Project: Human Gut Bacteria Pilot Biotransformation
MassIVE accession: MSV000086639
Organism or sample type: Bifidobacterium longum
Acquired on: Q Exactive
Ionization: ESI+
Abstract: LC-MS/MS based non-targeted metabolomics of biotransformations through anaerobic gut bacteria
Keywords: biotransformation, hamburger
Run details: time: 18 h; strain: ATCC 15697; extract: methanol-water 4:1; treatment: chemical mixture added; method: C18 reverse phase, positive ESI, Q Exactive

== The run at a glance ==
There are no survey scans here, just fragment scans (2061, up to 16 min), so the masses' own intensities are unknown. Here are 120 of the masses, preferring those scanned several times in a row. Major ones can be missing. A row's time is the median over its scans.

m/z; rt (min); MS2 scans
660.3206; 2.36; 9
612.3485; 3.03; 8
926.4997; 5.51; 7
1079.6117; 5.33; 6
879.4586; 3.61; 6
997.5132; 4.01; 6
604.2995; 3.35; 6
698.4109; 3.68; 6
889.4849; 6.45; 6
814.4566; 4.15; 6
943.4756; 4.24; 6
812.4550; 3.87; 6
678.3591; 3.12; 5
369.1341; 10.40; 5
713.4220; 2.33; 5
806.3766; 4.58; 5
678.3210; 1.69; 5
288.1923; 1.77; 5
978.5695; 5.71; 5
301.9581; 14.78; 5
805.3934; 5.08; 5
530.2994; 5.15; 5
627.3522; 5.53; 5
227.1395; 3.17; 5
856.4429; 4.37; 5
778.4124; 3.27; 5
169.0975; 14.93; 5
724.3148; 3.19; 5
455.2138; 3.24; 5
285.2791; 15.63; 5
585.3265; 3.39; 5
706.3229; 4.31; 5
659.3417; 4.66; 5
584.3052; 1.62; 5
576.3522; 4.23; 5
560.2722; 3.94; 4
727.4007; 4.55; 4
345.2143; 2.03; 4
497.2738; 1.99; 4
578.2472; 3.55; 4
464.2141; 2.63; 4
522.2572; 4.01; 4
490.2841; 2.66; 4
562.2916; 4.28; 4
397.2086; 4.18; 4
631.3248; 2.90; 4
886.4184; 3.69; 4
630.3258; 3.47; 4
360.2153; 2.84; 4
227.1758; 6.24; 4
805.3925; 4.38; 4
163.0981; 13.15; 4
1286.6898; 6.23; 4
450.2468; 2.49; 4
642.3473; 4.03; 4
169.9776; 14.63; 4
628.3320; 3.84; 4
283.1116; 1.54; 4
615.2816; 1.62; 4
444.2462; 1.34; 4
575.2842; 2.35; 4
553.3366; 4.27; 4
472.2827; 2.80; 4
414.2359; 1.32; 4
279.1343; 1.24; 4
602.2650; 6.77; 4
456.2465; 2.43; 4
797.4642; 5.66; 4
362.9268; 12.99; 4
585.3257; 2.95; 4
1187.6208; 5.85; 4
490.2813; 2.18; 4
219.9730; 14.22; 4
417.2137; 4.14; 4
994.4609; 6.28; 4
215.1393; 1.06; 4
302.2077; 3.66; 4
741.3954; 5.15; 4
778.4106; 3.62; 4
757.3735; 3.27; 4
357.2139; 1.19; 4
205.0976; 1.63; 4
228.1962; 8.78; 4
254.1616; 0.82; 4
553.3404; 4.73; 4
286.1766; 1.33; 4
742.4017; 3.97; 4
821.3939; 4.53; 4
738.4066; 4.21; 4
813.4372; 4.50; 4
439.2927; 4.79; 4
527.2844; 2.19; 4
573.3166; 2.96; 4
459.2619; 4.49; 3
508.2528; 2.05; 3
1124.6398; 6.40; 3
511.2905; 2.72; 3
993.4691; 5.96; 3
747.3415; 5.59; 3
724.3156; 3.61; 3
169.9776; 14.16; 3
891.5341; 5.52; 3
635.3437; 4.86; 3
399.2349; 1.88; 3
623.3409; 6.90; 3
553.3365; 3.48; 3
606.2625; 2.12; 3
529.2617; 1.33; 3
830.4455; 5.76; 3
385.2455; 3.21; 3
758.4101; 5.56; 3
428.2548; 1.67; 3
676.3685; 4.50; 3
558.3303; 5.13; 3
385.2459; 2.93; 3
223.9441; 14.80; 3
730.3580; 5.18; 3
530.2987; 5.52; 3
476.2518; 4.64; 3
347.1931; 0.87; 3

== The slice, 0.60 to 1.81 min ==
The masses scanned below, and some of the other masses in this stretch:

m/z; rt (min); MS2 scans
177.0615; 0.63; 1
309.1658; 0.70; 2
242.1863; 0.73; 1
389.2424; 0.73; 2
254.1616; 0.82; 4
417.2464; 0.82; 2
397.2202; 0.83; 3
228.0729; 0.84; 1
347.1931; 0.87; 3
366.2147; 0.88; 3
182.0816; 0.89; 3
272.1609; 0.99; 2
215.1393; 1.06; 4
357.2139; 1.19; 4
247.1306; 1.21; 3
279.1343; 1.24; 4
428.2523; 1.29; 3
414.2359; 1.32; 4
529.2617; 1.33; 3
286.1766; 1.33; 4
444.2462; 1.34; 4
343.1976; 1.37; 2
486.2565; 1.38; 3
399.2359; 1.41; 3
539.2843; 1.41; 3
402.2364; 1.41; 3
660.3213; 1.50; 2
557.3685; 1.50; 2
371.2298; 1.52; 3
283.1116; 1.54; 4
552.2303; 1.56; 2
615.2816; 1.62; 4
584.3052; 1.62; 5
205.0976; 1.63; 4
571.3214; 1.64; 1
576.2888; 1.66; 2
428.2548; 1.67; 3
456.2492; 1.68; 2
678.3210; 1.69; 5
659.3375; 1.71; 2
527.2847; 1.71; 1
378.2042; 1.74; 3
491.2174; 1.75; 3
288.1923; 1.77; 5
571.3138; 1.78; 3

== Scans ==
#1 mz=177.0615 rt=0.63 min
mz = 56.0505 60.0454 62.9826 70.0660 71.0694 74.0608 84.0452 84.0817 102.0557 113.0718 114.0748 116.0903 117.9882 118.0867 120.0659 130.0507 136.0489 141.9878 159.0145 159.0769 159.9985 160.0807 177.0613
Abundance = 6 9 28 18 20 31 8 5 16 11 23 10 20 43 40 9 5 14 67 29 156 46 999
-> Losses from the precursor: C3H9N to 117.9882. No confident formula. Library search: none.

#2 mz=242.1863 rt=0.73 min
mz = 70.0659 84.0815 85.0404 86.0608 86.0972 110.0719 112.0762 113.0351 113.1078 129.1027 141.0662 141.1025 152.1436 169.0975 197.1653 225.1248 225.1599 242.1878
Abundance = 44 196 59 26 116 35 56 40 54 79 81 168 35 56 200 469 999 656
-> C12H24N3O2+; most likely C12H23N3O2 as [M+H]+. No structure assigned. Confidence 0.72.
Candidates for C12H23N3O2 [M+H]+, with the chance of each: 40% 3-(4-aminobutyl)-6-(2-methylpropyl)piperazine-2,5-dione, CC(C)CC1NC(=O)C(CCCCN)NC1=O | 10% 3-(4-aminobutyl)-6-[(2S)-butan-2-yl]piperazine-2,5-dione, CCC(C)C1NC(=O)C(CCCCN)NC1=O (in silico) | 50% not listed
Annotated peaks: m/z 70.0659 C4H8N+ | m/z 84.0815 C5H10N+ | m/z 85.0404 C3H5N2O+ | m/z 86.0972 C5H12N+ | m/z 112.0762 C6H10NO+ | m/z 113.0351 C4H5N2O2+ | m/z 113.1078 C6H13N2+ | m/z 129.1027 C6H13N2O+ | m/z 141.0662 C6H9N2O2+ | m/z 141.1025 C7H13N2O+ | m/z 169.0975 C8H13N2O2+ (C4H11N lost) | m/z 197.1653 C11H21N2O+ (CH3NO lost) | m/z 225.1599 C12H21N2O2+ (NH3 lost) | m/z 242.1878 C12H24N3O2+ precursor

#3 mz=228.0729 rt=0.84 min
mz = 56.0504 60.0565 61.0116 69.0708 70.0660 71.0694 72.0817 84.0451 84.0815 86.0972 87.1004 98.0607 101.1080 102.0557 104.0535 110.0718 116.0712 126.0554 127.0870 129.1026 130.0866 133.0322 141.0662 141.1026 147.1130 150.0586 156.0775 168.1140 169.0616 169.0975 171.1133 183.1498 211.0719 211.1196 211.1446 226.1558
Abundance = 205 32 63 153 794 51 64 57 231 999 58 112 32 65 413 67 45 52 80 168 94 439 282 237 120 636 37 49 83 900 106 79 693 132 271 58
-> Low-mass fragments fit 169.0616 C7H9N2O3+, 147.1130 C6H15N2O2+, 126.0554 C6H8NO2+. No confident formula. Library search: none.

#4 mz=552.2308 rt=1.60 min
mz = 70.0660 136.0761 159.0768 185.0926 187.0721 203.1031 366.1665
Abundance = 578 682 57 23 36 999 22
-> [M+H]+ of C24H33N5O10; a weak lead is CC(NC(=O)C(N)CC(=O)O)C(=O)NC(Cc1ccc(O)cc1)C(=O)N1CCCC1C(=O)NC(CO)C(=O)O or something close to it. Confidence 0.52.
Candidates for C24H33N5O10 [M+H]+, with the chance of each: 24% CC(NC(=O)C(N)CC(=O)O)C(=O)NC(Cc1ccc(O)cc1)C(=O)N1CCCC1C(=O)NC(CO)C(=O)O | 3% NCC(=O)NC(CCC(=O)O)C(=O)NC(Cc1ccc(O)cc1)C(=O)N1CCCC1C(=O)NC(CO)C(=O)O (in silico) | 73% not listed
Annotated peaks: m/z 70.0660 C4H8N+ | m/z 136.0761 C8H10NO+ | m/z 159.0768 C6H11N2O3+ | m/z 203.1031 C8H15N2O4+

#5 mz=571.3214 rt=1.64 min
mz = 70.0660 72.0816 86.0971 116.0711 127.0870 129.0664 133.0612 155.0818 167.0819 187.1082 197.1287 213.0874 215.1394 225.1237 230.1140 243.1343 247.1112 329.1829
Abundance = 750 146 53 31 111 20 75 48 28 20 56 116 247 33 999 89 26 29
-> Tentative composition C24H43N8O8+. Another ion of the same compound would help confirm this. Confidence 0.50.
Annotated peaks: m/z 70.0660 C4H8N+ | m/z 72.0816 C4H10N+ | m/z 86.0971 C5H12N+ | m/z 127.0870 C6H11N2O+ | m/z 133.0612 C4H9N2O3+ | m/z 155.0818 C7H11N2O2+ | m/z 197.1287 C10H17N2O2+ | m/z 213.0874 C9H13N2O4+ | m/z 215.1394 C10H19N2O3+ | m/z 230.1140 C9H16N3O4+ | m/z 243.1343 C11H19N2O4+

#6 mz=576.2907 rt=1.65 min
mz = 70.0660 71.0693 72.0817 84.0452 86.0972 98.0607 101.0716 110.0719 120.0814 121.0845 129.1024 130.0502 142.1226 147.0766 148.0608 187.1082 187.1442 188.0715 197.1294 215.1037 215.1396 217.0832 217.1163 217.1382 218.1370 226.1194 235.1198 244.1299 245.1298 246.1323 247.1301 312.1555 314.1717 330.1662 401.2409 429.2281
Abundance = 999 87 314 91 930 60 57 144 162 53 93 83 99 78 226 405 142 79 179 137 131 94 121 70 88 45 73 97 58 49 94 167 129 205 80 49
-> Low-mass fragments fit 148.0608 C5H10NO4+, 147.0766 C5H11N2O3+, 130.0502 C5H8NO3+, 129.1024 C6H13N2O+, 120.0814 C8H10N+, 110.0719 C5H8N3+, 101.0716 C4H9N2O+, 98.0607 C5H8NO+, 86.0972 C5H12N+, 84.0452 C4H6NO+. No confident formula. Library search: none.

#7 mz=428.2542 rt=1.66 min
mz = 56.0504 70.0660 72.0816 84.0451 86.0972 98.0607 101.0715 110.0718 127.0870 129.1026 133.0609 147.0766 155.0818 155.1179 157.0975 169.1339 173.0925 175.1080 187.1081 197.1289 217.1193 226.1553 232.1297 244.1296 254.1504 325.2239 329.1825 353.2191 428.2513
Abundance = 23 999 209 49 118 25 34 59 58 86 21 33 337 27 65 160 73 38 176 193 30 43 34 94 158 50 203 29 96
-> Low-mass fragments fit 173.0925 C7H13N2O3+, 169.1339 C9H17N2O+, 157.0975 C7H13N2O2+, 155.0818 C7H11N2O2+, 129.1026 C6H13N2O+, 127.0870 C6H11N2O+, 110.0718 C5H8N3+, 86.0972 C5H12N+, 72.0816 C4H10N+. No confident formula. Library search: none.

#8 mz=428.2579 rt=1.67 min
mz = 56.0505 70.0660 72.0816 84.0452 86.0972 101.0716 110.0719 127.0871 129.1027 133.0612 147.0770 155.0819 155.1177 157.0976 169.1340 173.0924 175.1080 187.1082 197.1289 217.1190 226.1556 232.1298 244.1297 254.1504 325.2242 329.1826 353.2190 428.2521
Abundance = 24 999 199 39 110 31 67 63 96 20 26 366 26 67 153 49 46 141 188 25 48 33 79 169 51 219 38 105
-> Low-mass fragments fit 169.1340 C9H17N2O+, 157.0976 C7H13N2O2+, 155.0819 C7H11N2O2+, 129.1027 C6H13N2O+, 127.0871 C6H11N2O+, 110.0719 C5H8N3+, 86.0972 C5H12N+. No confident formula. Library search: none.

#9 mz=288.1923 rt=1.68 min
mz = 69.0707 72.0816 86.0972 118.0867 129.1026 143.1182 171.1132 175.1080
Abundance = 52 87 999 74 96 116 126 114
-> [M+H]+ of C13H25N3O4; a weak lead is Ile-Gly-Val, CCC(C)C(N)C(=O)NCC(=O)NC(C(=O)O)C(C)C or something close to it. Confidence 0.57.
Annotated peaks: m/z 69.0707 C5H9+ | m/z 72.0816 C4H10N+ | m/z 86.0972 C5H12N+ | m/z 118.0867 C5H12NO2+ | m/z 129.1026 C6H13N2O+ | m/z 143.1182 C7H15N2O+ | m/z 171.1132 C8H15N2O2+ | m/z 175.1080 C7H15N2O3+

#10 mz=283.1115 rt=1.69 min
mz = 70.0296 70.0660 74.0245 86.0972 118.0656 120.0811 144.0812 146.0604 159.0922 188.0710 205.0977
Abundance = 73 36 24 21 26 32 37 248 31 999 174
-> Candidate ion formulas, none certain: C13H19N2O3S+, score 0.87. Top candidate: [M+H]+ of C13H18N2O3S. Under C13H19N2O3S+: peaks explained: 205.0977 C11H13N2O2+, 188.0710 C11H10NO2+, 146.0604 C9H8NO+, 70.0296 C3H4NO+. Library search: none.

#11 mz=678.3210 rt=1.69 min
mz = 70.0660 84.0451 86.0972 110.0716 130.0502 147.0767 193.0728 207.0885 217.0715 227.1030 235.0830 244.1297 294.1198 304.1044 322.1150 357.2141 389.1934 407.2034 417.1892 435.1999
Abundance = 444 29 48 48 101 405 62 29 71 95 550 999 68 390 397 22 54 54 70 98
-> Tentative composition C29H44N9O10+. Confidence 0.85.
Annotated peaks: m/z 70.0660 C4H8N+ | m/z 86.0972 C5H12N+ | m/z 110.0716 C5H8N3+ | m/z 130.0502 C5H8NO3+ | m/z 147.0767 C5H11N2O3+ | m/z 193.0728 C8H9N4O2+ | m/z 217.0715 C9H13O6+ | m/z 227.1030 C10H15N2O4+ | m/z 235.0830 C10H11N4O3+ | m/z 244.1297 C10H18N3O4+ | m/z 407.2034 C17H31N2O9+

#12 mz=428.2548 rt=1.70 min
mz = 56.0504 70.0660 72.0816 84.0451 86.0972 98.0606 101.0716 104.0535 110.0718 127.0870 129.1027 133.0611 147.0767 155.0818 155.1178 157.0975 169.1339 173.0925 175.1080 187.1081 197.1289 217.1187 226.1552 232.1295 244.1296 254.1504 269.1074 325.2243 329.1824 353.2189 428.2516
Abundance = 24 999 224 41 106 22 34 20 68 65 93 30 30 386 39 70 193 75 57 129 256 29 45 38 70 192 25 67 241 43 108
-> Low-mass fragments fit 173.0925 C7H13N2O3+, 169.1339 C9H17N2O+, 157.0975 C7H13N2O2+, 155.0818 C7H11N2O2+, 129.1027 C6H13N2O+, 127.0870 C6H11N2O+, 110.0718 C5H8N3+, 86.0972 C5H12N+, 72.0816 C4H10N+. No confident formula. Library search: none.

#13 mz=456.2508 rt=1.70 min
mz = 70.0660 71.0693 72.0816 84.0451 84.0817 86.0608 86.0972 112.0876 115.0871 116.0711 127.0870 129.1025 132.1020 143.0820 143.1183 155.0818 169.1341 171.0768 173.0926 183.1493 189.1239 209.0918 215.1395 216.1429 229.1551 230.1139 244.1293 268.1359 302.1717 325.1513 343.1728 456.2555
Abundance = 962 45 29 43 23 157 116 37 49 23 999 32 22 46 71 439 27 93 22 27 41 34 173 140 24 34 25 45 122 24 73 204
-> Low-mass fragments fit 171.0768 C7H11N2O3+, 155.0818 C7H11N2O2+, 143.1183 C7H15N2O+, 127.0870 C6H11N2O+, 86.0972 C5H12N+, 86.0608 C4H8NO+. No confident formula. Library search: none.

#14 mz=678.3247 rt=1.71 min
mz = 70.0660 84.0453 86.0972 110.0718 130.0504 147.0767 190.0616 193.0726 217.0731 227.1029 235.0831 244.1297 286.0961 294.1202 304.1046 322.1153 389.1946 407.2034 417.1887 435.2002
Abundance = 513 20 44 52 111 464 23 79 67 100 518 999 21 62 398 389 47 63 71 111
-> Tentative composition C29H44N9O10+. Confidence 0.85. Class: Polypeptides.
Annotated peaks: m/z 70.0660 C4H8N+ | m/z 86.0972 C5H12N+ | m/z 110.0718 C5H8N3+ | m/z 130.0504 C5H8NO3+ | m/z 147.0767 C5H11N2O3+ | m/z 193.0726 C8H9N4O2+ | m/z 217.0731 C10H9N4O2+ | m/z 227.1029 C10H15N2O4+ | m/z 235.0831 C10H11N4O3+ | m/z 244.1297 C10H18N3O4+ | m/z 389.1946 C18H25N6O4+ | m/z 407.2034 C17H31N2O9+

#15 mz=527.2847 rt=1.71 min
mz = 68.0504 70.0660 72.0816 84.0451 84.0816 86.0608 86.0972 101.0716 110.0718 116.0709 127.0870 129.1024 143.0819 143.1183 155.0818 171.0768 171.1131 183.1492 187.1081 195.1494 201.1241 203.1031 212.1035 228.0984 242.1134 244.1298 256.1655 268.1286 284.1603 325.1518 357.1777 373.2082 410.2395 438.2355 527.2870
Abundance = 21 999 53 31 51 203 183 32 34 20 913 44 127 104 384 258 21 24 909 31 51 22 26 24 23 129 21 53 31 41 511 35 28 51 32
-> C23H39N6O8+; most likely C23H38N6O8 as [M+H]+. No structure assigned. Confidence 0.85.
Annotated peaks: m/z 70.0660 C4H8N+ | m/z 72.0816 C4H10N+ | m/z 84.0816 C5H10N+ | m/z 86.0608 C4H8NO+ | m/z 86.0972 C5H12N+ | m/z 127.0870 C6H11N2O+ | m/z 129.1024 C6H13N2O+ | m/z 143.0819 C6H11N2O2+ | m/z 143.1183 C7H15N2O+ | m/z 155.0818 C7H11N2O2+ | m/z 171.0768 C7H11N2O3+ | m/z 187.1081 C8H15N2O3+ | m/z 201.1241 C9H17N2O3+ | m/z 244.1298 C10H18N3O4+ | m/z 325.1518 C14H21N4O5+ | m/z 357.1777 C15H25N4O6+ | m/z 438.2355 C20H32N5O6+ (C3H7NO2 lost) | m/z 527.2870 C23H39N6O8+ precursor

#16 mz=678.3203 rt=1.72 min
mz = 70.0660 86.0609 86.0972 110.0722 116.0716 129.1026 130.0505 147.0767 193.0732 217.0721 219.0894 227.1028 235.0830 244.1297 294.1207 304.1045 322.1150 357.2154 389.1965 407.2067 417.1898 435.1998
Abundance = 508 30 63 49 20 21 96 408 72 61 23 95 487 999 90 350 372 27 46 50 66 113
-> Tentative composition C29H44N9O10+. Confidence 0.85.
Annotated peaks: m/z 70.0660 C4H8N+ | m/z 86.0972 C5H12N+ | m/z 110.0722 C5H8N3+ | m/z 130.0505 C5H8NO3+ | m/z 147.0767 C5H11N2O3+ | m/z 193.0732 C8H9N4O2+ | m/z 227.1028 C10H15N2O4+ | m/z 235.0830 C10H11N4O3+ | m/z 244.1297 C10H18N3O4+ | m/z 294.1207 C12H16N5O4+ | m/z 389.1965 C22H29O6+ | m/z 407.2067 C22H31O7+ | m/z 417.1898 C19H25N6O5+

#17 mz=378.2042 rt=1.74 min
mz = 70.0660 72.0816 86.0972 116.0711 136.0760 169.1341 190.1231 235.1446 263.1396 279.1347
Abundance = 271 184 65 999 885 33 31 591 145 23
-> C19H28N3O5+; most likely C19H27N3O5 as [M+H]+. No structure assigned. Confidence 1.00. Class: Carboxylic acids and derivatives.
Candidates for C19H27N3O5 [M+H]+, with the chance of each: 27% Val-Tyr-Pro, CC(C)C(N)C(=O)NC(Cc1ccc(O)cc1)C(=O)N1CCCC1C(=O)O | 20% Tyr-Val-Pro, CC(C)C(NC(=O)C(N)Cc1ccc(O)cc1)C(=O)N1CCCC1C(=O)O | 53% not listed
Annotated peaks: m/z 70.0660 C4H8N+ | m/z 72.0816 C4H10N+ | m/z 86.0972 C5H12N+ | m/z 116.0711 C5H10NO2+ | m/z 136.0760 C8H10NO+ | m/z 235.1446 C13H19N2O2+ | m/z 263.1396 C14H19N2O3+

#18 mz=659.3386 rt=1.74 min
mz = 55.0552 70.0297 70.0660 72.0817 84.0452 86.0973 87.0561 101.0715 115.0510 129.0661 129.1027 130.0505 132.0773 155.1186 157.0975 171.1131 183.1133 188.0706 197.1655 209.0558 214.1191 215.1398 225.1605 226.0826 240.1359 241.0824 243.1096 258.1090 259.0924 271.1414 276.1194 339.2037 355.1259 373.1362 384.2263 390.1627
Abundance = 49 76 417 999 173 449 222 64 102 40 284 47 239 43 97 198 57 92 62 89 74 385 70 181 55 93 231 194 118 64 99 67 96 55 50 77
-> Tentative composition C27H47N8O11+. Confidence 0.69.
Annotated peaks: m/z 55.0552 C4H7+ | m/z 70.0297 C3H4NO+ | m/z 70.0660 C4H8N+ | m/z 72.0817 C4H10N+ | m/z 84.0452 C4H6NO+ | m/z 86.0973 C5H12N+ | m/z 87.0561 C3H7N2O+ | m/z 101.0715 C4H9N2O+ | m/z 115.0510 C4H7N2O2+ | m/z 129.1027 C6H13N2O+ | m/z 130.0505 C5H8NO3+ | m/z 132.0773 C4H10N3O2+ | m/z 155.1186 C8H15N2O+ | m/z 157.0975 C7H13N2O2+ | m/z 171.1131 C8H15N2O2+ | m/z 183.1133 C9H15N2O2+ | m/z 188.0706 C11H10NO2+ | m/z 197.1655 C11H21N2O+ | m/z 209.0558 C9H9N2O4+ | m/z 214.1191 C9H16N3O3+ | m/z 215.1398 C10H19N2O3+ | m/z 225.1605 C12H21N2O2+ | m/z 226.0826 C9H12N3O4+ | m/z 241.0824 C10H13N2O5+ | m/z 243.1096 C9H15N4O4+ | m/z 258.1090 C10H16N3O5+ | m/z 259.0924 C10H15N2O6+ | m/z 276.1194 C10H18N3O6+ | m/z 373.1362 C14H21N4O8+ | m/z 384.2263 C17H30N5O5+ | m/z 390.1627 C14H24N5O8+

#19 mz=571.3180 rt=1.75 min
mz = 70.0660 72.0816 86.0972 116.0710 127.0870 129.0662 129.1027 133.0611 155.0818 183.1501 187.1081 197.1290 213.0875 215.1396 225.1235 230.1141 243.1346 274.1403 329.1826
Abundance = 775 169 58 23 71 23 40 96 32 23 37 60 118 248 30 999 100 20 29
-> Low-mass fragments fit 127.0870 C6H11N2O+, 86.0972 C5H12N+, 72.0816 C4H10N+. No confident formula. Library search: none.

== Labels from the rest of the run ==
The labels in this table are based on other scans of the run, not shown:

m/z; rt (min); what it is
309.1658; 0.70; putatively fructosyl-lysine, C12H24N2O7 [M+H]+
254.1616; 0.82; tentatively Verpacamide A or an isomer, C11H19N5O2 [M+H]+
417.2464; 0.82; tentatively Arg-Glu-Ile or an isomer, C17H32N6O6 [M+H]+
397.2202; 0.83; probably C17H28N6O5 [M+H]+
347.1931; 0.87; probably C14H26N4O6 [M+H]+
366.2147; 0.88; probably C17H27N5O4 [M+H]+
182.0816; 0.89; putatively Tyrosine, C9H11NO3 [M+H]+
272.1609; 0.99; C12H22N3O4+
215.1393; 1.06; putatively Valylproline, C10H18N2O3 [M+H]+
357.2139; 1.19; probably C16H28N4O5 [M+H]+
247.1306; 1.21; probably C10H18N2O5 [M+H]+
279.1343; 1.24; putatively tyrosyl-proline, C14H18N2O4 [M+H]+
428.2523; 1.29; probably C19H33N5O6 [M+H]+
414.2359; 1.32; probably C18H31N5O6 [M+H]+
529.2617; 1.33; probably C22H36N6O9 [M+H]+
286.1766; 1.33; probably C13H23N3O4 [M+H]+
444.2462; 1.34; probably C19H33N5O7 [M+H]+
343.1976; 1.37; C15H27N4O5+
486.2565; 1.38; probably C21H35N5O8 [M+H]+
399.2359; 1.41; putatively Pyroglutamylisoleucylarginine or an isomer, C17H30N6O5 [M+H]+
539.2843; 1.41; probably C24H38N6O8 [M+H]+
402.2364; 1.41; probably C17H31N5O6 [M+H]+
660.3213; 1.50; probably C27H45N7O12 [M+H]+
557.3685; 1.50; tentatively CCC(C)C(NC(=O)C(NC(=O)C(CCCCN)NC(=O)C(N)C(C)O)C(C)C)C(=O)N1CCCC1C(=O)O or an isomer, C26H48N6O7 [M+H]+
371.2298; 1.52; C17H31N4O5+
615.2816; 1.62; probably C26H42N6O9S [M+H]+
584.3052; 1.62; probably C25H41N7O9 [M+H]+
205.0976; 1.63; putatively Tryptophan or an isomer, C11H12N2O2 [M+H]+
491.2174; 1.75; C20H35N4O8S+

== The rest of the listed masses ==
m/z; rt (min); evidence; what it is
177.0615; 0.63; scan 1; unknown
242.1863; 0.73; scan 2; probably C12H23N3O2 [M+H]+
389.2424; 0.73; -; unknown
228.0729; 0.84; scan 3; unknown
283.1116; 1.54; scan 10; unknown
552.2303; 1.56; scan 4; tentatively CC(NC(=O)C(N)CC(=O)O)C(=O)NC(Cc1ccc(O)cc1)C(=O)N1CCCC1C(=O)NC(CO)C(=O)O or an isomer, C24H33N5O10 [M+H]+
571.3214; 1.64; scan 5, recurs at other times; tentatively C24H43N8O8+ (perhaps background, or a peak's tail)
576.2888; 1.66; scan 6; unknown
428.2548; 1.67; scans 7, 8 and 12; unknown
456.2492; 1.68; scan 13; unknown
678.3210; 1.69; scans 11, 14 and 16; tentatively C29H44N9O10+
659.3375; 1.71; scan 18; tentatively C27H47N8O11+
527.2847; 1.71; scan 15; probably C23H38N6O8 [M+H]+
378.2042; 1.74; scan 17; probably C19H27N3O5 [M+H]+
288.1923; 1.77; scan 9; tentatively Ile-Gly-Val or an isomer, C13H25N3O4 [M+H]+
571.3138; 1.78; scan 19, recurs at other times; unknown (perhaps background, or a peak's tail)